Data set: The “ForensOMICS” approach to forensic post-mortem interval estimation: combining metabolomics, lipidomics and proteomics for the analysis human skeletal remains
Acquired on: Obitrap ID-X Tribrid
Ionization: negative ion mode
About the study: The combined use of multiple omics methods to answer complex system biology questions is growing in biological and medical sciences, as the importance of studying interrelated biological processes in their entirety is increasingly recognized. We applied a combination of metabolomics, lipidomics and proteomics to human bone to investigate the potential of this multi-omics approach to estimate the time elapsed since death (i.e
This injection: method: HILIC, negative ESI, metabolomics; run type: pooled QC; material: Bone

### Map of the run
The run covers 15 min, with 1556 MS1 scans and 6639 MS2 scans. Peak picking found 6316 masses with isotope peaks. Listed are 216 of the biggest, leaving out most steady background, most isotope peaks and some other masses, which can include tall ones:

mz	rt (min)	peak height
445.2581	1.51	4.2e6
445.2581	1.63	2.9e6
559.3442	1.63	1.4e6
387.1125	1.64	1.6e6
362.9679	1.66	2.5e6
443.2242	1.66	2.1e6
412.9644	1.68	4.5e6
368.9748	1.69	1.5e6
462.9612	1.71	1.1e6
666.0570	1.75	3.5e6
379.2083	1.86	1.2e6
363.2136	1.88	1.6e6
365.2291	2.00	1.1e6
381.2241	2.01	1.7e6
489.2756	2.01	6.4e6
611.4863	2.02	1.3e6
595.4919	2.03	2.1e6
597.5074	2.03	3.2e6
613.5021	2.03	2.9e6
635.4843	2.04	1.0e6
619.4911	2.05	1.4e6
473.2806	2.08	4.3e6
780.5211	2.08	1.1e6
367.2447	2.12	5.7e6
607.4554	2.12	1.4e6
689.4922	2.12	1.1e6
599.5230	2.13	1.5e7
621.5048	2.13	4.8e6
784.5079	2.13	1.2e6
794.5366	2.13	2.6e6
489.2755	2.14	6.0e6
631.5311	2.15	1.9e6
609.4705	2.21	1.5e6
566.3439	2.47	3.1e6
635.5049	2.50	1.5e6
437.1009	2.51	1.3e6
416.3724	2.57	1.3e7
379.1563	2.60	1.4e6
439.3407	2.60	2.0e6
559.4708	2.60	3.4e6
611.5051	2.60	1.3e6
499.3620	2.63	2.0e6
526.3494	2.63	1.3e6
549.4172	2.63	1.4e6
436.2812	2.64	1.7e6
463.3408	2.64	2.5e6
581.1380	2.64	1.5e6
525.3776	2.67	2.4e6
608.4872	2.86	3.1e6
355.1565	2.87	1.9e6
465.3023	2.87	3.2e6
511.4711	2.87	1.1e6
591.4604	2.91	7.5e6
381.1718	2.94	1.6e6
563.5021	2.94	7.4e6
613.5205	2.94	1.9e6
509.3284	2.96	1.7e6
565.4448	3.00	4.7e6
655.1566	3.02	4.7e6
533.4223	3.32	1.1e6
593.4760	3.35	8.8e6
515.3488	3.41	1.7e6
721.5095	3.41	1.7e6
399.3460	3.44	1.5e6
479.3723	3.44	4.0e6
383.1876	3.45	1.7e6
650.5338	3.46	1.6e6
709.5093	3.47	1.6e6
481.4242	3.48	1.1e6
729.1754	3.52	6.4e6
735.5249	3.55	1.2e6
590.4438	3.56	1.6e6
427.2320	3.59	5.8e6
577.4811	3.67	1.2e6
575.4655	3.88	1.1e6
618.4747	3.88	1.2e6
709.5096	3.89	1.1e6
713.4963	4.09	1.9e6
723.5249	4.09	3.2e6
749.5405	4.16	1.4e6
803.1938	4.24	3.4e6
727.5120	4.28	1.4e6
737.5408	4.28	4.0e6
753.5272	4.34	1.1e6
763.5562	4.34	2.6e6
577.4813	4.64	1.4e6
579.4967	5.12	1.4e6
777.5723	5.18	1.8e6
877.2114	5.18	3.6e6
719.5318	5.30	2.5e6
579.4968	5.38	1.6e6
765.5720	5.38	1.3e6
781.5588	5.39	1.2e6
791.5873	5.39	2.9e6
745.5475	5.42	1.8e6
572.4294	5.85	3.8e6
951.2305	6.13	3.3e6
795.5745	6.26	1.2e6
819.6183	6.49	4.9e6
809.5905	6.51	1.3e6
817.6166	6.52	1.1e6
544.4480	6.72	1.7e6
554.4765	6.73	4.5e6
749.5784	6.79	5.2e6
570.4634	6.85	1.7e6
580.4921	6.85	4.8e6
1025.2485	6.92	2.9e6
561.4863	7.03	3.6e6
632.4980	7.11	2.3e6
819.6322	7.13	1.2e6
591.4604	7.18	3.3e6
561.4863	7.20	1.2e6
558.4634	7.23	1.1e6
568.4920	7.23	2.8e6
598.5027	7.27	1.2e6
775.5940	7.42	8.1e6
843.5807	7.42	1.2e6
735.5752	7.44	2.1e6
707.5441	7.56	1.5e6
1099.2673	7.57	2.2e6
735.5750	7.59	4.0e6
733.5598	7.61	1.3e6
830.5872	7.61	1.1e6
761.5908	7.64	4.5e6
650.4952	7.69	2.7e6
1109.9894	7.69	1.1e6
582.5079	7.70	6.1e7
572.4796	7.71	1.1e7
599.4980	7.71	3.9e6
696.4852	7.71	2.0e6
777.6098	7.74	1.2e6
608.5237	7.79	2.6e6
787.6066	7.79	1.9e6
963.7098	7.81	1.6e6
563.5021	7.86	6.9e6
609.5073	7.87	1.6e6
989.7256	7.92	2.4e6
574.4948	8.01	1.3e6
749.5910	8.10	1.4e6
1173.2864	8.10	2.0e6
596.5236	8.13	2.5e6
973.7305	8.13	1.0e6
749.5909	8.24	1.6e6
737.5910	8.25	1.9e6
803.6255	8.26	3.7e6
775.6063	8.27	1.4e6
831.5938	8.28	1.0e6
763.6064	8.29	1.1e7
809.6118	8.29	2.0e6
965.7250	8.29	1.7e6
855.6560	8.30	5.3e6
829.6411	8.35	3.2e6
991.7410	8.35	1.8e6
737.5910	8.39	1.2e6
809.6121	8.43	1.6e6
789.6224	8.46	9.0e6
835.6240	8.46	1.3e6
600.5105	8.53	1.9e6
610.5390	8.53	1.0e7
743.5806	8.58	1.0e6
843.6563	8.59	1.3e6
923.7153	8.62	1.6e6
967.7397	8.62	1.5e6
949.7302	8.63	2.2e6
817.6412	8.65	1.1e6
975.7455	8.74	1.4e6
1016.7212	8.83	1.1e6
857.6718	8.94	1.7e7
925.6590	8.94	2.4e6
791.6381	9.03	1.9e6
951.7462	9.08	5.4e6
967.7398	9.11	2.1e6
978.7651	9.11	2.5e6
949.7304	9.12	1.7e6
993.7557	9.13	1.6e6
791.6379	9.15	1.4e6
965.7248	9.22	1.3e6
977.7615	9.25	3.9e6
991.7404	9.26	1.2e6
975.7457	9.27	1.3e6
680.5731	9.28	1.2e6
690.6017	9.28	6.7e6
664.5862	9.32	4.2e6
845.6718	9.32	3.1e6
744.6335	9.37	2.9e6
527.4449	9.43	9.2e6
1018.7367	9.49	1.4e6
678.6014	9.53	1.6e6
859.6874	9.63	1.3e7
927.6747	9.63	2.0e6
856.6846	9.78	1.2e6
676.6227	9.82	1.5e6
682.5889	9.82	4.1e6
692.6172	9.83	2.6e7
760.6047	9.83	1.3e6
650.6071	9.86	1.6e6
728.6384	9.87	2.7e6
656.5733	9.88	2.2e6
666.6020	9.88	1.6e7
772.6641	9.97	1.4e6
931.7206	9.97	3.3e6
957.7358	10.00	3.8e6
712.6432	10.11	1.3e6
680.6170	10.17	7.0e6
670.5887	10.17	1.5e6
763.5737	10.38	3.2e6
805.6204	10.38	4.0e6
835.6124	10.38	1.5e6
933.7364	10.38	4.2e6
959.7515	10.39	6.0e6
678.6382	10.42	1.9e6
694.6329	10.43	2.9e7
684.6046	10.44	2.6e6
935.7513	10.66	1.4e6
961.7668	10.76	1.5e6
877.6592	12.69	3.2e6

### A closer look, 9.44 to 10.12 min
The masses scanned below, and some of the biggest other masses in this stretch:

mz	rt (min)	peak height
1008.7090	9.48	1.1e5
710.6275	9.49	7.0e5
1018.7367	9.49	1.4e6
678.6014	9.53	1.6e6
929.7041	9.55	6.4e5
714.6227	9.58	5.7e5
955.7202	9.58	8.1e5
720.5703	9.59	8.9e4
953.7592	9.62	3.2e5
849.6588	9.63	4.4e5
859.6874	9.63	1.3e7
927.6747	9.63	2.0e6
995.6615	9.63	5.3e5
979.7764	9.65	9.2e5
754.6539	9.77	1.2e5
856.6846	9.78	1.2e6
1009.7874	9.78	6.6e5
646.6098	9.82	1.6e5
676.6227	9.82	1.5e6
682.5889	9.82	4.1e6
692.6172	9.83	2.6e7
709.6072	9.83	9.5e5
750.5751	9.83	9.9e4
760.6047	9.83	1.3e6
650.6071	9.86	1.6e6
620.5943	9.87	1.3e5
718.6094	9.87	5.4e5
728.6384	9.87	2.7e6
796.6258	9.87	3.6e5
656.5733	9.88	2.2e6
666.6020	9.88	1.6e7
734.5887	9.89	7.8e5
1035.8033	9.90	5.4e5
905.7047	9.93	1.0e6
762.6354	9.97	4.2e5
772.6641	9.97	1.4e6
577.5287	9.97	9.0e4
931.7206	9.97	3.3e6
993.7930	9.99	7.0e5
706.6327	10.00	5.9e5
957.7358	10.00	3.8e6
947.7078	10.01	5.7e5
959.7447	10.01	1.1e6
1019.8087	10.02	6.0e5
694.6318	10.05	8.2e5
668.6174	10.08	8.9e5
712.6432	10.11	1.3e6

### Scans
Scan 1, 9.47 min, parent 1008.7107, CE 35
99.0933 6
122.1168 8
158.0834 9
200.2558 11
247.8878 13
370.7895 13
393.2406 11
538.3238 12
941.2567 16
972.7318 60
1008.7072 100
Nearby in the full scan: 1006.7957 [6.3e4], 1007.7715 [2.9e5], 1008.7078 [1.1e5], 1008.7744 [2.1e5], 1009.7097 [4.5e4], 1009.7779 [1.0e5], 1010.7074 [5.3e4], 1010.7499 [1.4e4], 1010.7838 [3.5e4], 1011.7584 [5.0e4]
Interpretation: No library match. No confident formula. Mass differences fit HCl to 972.7318. The spectrum may be mixed.

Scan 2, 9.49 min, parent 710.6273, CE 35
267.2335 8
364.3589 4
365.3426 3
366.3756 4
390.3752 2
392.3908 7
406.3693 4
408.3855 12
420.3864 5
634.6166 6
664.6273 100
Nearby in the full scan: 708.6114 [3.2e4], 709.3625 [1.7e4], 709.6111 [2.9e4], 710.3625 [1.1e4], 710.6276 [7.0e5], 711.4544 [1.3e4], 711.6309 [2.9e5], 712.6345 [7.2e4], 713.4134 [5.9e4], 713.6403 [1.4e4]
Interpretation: Tentatively the lipid Cer 42:1;O3 (C42H83NO4, [M+HCOO]-). (p = 0.55).
Peaks: 267.2335 C17H31O2-; 366.3756 C24H48NO-; 392.3908 C26H50NO-; 406.3693 C26H48NO2-; 408.3855 C26H50NO2-; 420.3864 C27H50NO2-; 634.6166 C41H80NO3-; 664.6273 C42H82NO4-

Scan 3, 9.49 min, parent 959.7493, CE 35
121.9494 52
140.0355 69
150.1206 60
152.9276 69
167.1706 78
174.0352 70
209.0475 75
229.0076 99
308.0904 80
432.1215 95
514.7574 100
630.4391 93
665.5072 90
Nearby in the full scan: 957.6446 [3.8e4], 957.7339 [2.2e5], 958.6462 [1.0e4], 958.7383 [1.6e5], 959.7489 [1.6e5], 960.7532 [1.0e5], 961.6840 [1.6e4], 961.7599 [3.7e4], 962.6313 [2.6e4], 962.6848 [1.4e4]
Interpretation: Best ion formula, uncertain: C65H99O5-. Another ion of the same compound would help confirm this. Some main peaks are unassigned, so the spectrum may be mixed.

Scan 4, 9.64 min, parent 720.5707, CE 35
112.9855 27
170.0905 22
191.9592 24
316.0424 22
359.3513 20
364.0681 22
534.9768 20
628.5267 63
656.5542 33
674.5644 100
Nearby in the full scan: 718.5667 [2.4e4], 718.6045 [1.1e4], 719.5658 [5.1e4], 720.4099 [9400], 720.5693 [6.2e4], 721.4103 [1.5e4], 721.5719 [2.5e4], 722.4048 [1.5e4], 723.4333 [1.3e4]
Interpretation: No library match. No confident formula. Mass differences fit CH2O2 to 674.5644, CH2O2 + H2O to 656.5542.

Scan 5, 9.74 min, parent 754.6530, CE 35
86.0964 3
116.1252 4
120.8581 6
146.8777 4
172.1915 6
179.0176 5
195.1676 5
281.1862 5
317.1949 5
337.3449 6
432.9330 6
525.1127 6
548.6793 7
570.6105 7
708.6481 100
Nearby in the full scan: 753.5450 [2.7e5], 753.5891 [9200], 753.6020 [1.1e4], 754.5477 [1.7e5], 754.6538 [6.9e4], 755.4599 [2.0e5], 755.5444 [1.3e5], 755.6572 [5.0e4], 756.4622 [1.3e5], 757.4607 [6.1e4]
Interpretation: Best ion formula, uncertain: C45H88NO7-. (p = 0.75) The spectrum may be mixed.
Peaks: 179.0176 C5H7O7-; 317.1949 C16H29O6-; 337.3449 C23H45O-; 708.6481 C44H86NO5-

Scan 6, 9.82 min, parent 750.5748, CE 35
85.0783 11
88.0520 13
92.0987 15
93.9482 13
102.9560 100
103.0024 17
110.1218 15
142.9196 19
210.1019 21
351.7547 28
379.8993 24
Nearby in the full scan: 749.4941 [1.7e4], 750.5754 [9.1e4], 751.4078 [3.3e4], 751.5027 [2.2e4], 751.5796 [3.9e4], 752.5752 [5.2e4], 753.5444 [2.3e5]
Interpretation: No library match. No confident formula.

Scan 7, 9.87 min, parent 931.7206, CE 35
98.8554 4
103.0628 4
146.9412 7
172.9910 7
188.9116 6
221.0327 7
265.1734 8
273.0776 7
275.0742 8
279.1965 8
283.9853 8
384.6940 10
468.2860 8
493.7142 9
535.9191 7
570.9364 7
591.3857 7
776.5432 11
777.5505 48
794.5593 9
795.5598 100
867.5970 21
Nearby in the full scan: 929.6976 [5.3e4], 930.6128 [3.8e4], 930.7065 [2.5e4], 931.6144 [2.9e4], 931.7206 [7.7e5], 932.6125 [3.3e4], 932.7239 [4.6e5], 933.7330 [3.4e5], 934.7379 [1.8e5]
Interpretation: Best ion formula, uncertain: C56H99O10-. This scan alone may not settle the call. Some main peaks are unassigned, so the spectrum may be mixed.

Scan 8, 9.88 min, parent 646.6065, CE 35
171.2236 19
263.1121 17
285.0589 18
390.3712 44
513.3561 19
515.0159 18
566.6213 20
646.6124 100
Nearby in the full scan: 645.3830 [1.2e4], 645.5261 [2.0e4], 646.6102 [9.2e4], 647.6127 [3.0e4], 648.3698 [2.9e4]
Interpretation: Composition C42H80NO3-; not identified further. This scan alone may not settle the call.

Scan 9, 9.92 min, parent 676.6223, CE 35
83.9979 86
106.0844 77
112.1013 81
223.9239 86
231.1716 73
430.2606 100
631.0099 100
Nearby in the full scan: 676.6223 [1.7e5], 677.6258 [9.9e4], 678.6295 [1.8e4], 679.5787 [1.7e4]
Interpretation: Best ion formula, uncertain: C43H82NO4-. This scan alone may not settle the call. Some main peaks are unassigned, so the spectrum may be mixed.

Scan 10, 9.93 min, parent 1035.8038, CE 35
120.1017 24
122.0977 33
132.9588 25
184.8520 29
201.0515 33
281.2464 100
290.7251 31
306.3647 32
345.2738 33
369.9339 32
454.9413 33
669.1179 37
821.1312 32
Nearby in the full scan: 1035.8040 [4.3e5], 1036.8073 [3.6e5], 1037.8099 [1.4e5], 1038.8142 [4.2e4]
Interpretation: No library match. No confident formula.

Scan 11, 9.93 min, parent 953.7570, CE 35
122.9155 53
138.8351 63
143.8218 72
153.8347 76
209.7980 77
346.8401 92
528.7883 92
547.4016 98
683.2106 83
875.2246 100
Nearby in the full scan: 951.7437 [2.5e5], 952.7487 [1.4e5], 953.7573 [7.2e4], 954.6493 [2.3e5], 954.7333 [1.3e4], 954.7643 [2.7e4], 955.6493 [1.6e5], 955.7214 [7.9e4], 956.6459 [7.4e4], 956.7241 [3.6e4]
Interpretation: Best ion formula, uncertain: C63H99O6-. The selected precursor is its M+2 isotope peak.

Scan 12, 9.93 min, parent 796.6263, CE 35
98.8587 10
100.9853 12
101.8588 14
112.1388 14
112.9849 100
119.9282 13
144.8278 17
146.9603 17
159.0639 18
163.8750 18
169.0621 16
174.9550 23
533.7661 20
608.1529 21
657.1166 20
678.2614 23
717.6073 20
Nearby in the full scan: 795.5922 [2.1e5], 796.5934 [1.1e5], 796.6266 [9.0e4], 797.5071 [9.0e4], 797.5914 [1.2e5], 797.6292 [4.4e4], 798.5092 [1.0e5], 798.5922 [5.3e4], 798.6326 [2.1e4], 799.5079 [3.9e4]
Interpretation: Best ion formula, uncertain: C44H87NNaO9-. Another ion of the same compound would help confirm this. Some main peaks are unassigned, so the spectrum may be mixed. The spectrum may be mixed.

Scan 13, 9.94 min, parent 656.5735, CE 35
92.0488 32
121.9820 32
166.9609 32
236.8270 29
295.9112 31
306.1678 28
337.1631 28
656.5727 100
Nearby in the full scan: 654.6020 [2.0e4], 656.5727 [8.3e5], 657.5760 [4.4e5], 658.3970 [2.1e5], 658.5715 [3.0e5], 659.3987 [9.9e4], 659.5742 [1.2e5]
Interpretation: Best ion formula, uncertain: C40H79ClNO3-. Another ion of the same compound would help confirm this.

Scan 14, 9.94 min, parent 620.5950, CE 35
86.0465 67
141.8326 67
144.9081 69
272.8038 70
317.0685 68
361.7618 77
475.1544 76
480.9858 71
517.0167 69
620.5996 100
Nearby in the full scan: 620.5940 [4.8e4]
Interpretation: Elutes with scan 13, and together they fit one molecule, C40H79NO3, as [M+Cl]- there and [M-H]- here. So this ion is probably C40H78NO3-.

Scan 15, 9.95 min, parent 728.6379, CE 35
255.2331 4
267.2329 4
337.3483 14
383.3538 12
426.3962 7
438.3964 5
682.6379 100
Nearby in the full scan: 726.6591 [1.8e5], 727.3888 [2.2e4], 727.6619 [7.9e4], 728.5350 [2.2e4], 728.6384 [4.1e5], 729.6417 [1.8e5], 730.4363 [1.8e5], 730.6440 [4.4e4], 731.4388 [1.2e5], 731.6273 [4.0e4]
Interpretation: Likely formula C42H85NO5 ([M+HCOO]-, ion C43H86NO7-). (p = 0.98). Class: Sphingolipids.
Peaks: 255.2331 C16H31O2-; 337.3483 C23H45O-; 383.3538 C24H47O3-; 426.3962 C26H52NO3-; 438.3964 C27H52NO3-; 682.6379 C42H84NO5-

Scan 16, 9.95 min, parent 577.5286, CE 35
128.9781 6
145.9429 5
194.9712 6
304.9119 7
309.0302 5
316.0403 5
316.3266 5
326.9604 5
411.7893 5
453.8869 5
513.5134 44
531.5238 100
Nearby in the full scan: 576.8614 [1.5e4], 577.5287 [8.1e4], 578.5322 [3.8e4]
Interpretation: Likely inorganic or metal-containing ion. (p = 0.80)

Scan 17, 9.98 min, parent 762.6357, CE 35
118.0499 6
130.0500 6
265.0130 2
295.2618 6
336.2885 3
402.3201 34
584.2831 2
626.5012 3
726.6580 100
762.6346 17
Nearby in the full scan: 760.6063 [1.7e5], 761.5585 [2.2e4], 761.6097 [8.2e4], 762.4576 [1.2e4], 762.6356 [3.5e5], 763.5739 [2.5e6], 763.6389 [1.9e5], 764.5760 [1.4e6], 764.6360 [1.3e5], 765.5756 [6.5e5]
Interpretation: Tentatively the lipid Cer 44:0;O5 (C44H89NO6, [M+Cl]-). (p = 0.63).
Peaks: 118.0499 C4H8NO3-; 130.0500 C5H8NO3-; 295.2618 C19H35O2-; 402.3201 C22H44NO5-; 726.6580 C44H88NO6-; 762.6346 C44H89ClNO6- (precursor)

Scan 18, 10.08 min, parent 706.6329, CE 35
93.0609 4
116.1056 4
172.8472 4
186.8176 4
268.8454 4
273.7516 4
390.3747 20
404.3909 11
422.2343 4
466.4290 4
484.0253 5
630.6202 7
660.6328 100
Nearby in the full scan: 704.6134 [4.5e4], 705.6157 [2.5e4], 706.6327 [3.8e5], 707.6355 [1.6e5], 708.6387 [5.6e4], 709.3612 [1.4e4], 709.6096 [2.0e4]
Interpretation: [M+HCOO]- of Cer 43:2;O2, C43H83NO3. (p = 0.95).
Peaks: 390.3747 C26H48NO-; 404.3909 C27H50NO-; 466.4290 C29H56NO3-; 630.6202 C42H80NO2-; 660.6328 C43H82NO3-

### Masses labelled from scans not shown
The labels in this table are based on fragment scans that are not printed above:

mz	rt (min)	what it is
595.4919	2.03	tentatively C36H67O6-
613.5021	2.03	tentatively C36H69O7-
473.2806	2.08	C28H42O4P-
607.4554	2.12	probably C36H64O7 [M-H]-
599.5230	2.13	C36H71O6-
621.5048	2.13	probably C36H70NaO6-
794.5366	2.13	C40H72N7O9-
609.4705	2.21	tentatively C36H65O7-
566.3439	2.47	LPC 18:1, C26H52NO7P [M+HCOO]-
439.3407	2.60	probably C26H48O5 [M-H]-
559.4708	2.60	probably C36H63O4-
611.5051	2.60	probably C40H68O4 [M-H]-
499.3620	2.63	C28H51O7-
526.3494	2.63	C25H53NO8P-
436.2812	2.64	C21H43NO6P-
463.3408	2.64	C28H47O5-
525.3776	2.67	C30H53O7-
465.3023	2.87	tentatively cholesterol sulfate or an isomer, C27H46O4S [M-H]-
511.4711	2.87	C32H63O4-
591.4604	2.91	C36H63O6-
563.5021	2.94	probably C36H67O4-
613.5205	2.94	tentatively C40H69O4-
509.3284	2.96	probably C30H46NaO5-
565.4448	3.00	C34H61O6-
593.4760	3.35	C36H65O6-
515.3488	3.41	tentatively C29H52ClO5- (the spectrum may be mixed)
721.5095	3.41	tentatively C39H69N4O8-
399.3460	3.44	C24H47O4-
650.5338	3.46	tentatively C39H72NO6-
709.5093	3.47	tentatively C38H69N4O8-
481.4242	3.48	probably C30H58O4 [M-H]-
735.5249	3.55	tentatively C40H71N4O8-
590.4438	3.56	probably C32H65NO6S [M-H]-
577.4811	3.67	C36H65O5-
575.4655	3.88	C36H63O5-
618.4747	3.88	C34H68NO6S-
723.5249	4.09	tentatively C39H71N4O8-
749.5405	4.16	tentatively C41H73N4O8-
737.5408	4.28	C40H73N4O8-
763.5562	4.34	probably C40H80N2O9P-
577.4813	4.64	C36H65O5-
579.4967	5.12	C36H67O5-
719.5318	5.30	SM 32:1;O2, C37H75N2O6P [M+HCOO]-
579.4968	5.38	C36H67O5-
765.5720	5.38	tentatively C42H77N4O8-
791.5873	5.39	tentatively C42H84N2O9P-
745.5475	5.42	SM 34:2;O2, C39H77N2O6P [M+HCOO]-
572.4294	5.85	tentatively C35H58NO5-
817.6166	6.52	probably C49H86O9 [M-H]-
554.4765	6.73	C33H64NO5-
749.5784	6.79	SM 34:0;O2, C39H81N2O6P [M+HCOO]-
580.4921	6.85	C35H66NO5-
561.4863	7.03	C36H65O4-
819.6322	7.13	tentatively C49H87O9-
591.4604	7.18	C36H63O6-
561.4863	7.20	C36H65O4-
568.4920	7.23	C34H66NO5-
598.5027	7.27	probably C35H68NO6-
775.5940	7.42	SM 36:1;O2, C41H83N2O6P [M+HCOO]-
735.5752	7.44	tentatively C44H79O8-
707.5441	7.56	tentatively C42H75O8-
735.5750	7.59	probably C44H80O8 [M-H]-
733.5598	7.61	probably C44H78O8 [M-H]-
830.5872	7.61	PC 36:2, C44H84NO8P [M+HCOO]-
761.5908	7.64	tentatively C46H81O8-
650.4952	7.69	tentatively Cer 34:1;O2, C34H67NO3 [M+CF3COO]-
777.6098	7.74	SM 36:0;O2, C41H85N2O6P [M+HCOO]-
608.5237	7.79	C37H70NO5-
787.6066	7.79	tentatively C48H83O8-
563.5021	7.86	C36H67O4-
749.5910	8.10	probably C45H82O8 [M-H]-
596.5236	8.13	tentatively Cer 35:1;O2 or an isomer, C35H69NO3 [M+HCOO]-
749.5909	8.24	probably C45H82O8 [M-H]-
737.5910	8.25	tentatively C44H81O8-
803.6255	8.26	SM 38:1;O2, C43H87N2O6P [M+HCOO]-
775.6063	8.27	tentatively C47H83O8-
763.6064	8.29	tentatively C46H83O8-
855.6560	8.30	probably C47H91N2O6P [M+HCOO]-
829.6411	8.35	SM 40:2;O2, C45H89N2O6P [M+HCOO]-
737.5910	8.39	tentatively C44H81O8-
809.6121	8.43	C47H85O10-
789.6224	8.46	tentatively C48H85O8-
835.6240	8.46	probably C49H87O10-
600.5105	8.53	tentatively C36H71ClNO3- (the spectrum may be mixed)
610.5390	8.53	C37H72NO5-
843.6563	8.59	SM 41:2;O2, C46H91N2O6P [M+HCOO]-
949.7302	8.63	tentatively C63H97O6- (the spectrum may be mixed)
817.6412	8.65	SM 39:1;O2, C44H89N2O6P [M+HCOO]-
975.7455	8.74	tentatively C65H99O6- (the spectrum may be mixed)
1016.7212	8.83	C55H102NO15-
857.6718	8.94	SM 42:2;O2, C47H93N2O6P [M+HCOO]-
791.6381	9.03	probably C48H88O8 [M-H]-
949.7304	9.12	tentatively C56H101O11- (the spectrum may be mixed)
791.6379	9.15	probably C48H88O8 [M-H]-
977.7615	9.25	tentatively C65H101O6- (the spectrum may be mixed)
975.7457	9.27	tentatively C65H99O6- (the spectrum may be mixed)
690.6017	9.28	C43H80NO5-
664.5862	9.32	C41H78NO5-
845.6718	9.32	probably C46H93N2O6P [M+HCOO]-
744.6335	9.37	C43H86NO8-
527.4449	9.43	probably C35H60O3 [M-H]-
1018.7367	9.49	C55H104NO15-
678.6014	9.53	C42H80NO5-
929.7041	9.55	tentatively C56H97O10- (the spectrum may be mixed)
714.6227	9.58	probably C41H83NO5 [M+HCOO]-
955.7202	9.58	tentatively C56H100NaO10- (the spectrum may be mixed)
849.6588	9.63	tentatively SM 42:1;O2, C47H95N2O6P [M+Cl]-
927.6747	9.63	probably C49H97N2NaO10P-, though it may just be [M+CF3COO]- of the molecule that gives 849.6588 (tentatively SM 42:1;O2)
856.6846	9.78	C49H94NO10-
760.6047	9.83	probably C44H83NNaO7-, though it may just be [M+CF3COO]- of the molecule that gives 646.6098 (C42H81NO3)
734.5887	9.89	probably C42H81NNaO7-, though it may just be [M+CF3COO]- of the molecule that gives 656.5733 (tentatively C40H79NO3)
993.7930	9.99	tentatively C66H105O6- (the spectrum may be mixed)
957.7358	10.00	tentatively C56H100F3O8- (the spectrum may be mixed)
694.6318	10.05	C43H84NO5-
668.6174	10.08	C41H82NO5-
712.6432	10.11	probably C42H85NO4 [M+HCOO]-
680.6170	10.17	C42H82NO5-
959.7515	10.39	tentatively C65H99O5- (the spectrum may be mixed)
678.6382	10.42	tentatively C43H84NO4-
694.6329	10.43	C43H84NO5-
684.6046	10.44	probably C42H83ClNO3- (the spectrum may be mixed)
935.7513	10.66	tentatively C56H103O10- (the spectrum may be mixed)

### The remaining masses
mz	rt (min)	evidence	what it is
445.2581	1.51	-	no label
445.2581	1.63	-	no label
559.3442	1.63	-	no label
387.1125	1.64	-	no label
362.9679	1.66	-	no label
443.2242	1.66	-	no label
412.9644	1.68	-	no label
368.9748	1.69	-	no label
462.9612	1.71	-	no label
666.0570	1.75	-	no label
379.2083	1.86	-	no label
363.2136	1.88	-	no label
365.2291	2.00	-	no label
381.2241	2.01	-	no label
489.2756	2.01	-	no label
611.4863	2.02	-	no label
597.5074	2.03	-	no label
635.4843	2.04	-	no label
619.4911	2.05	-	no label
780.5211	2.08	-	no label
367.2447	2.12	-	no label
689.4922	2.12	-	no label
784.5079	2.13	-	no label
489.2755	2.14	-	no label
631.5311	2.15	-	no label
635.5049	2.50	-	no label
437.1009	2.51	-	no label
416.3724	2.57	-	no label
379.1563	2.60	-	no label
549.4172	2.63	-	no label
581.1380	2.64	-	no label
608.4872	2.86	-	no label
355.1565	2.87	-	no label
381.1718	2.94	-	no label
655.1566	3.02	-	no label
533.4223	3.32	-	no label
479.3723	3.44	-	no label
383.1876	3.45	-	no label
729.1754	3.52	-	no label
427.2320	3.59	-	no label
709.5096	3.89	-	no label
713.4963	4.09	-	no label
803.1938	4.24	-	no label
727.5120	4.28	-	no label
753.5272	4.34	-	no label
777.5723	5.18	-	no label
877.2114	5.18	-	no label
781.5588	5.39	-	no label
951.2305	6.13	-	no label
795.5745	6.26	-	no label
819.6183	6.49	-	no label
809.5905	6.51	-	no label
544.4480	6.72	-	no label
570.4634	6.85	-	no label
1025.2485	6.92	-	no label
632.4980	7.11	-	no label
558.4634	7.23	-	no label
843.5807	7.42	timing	probably [M+HCOO+HCOONa]- of the molecule that gives 775.5940 (SM 36:1;O2)
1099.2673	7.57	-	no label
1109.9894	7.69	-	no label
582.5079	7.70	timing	probably [M+HCOO]- of the molecule that gives 650.4952 (tentatively Cer 34:1;O2)
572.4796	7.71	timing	probably [M+Cl]- of the molecule that gives 650.4952 (tentatively Cer 34:1;O2)
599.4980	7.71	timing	probably [M+NO3]- of the molecule that gives 650.4952 (tentatively Cer 34:1;O2)
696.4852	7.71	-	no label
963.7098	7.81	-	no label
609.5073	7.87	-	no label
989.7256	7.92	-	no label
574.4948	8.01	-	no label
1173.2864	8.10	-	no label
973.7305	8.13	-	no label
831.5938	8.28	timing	probably [M-H+HCOONa]- of the molecule that gives 763.6064 (tentatively C46H84O8)
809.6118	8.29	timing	probably [M+HCOO]- of the molecule that gives 763.6064 (tentatively C46H84O8)
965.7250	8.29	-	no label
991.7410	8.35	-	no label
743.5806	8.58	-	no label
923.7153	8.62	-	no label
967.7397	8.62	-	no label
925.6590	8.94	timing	probably [M+HCOO+HCOONa]- of the molecule that gives 857.6718 (SM 42:2;O2)
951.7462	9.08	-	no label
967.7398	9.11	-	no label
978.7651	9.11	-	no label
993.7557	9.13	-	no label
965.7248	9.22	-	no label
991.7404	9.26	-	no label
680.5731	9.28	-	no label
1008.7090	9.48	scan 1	no label
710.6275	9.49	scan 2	tentatively Cer 42:1;O3, C42H83NO4 [M+HCOO]-
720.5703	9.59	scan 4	no label
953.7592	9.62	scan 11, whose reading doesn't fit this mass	no label
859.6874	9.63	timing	probably [M+HCOO]- of the molecule that gives 849.6588 (tentatively SM 42:1;O2)
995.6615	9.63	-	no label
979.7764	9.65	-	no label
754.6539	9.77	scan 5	tentatively C45H88NO7- (the spectrum may be mixed)
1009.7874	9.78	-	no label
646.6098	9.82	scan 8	probably C42H80NO3-, which with 692.6172, 682.5889 and 709.6072 fits [M-H]- of C42H81NO3
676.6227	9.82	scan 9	tentatively C43H82NO4- (the spectrum may be mixed)
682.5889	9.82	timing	probably [M+Cl]- of the molecule that gives 646.6098 (C42H81NO3)
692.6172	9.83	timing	probably [M+HCOO]- of the molecule that gives 646.6098 (C42H81NO3)
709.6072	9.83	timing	probably [M+NO3]- of the molecule that gives 646.6098 (C42H81NO3)
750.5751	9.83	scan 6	no label
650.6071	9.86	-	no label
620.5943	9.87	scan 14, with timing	probably [M-H]- of the molecule that gives 656.5733 (tentatively C40H79NO3)
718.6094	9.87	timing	probably [M+Cl]- of the molecule that gives 728.6384 (C42H85NO5)
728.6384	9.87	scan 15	probably C42H85NO5 [M+HCOO]-
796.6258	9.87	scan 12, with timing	probably [M+HCOO+HCOONa]- of the molecule that gives 728.6384 (C42H85NO5)
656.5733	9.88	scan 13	tentatively C40H79ClNO3-, which with 620.5943 and 666.6020 fits [M+Cl]- of C40H79NO3
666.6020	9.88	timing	probably [M+HCOO]- of the molecule that gives 656.5733 (tentatively C40H79NO3)
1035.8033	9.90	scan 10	no label
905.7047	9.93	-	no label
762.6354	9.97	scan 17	tentatively Cer 44:0;O5, C44H89NO6 [M+Cl]-
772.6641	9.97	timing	probably [M+HCOO]- of the molecule that gives 762.6354 (tentatively Cer 44:0;O5)
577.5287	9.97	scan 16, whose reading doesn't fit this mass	no label
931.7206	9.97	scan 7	tentatively C56H99O10- (the spectrum may be mixed)
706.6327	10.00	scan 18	Cer 43:2;O2, C43H83NO3 [M+HCOO]-
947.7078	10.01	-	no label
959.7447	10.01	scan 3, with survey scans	probably an isotope peak of 957.7358, and not the ion that its scan alone suggests
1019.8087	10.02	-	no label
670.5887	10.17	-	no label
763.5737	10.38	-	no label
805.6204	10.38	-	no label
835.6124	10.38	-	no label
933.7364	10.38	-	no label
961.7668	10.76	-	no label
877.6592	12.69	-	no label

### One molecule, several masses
- At 7.42 min, 2 masses probably come from one molecule, SM 36:1;O2 (C41H83N2O6P): 775.5940 [M+HCOO]- and 843.5807 [M+HCOO+HCOONa]-.
- At 7.69 min, 4 masses probably come from one molecule, tentatively Cer 34:1;O2 (C34H67NO3): 650.4952 [M+CF3COO]-, 582.5079 [M+HCOO]-, 572.4796 [M+Cl]- and 599.4980 [M+NO3]-.
- At 8.29 min, 3 masses probably come from one molecule, C46H84O8: 763.6064 [M-H]-, 809.6118 [M+HCOO]- and 831.5938 [M-H+HCOONa]-.
- At 8.94 min, 2 masses probably come from one molecule, SM 42:2;O2 (C47H93N2O6P): 857.6718 [M+HCOO]- and 925.6590 [M+HCOO+HCOONa]-.
- At 9.63 min, 2 masses probably come from one molecule, tentatively SM 42:1;O2 (C47H95N2O6P): 849.6588 [M+Cl]- and 859.6874 [M+HCOO]-.
- At 9.82 min, 4 masses probably come from one molecule, C42H81NO3: 646.6098 [M-H]-, 692.6172 [M+HCOO]-, 682.5889 [M+Cl]- and 709.6072 [M+NO3]-.
- At 9.87 min, 3 masses probably come from one molecule, C42H85NO5: 728.6384 [M+HCOO]-, 718.6094 [M+Cl]- and 796.6258 [M+HCOO+HCOONa]-.
- At 9.88 min, 3 masses probably come from one molecule, C40H79NO3: 656.5733 [M+Cl]-, 620.5943 [M-H]- and 666.6020 [M+HCOO]-.
- At 9.97 min, 2 masses probably come from one molecule, tentatively Cer 44:0;O5 (C44H89NO6): 762.6354 [M+Cl]- and 772.6641 [M+HCOO]-.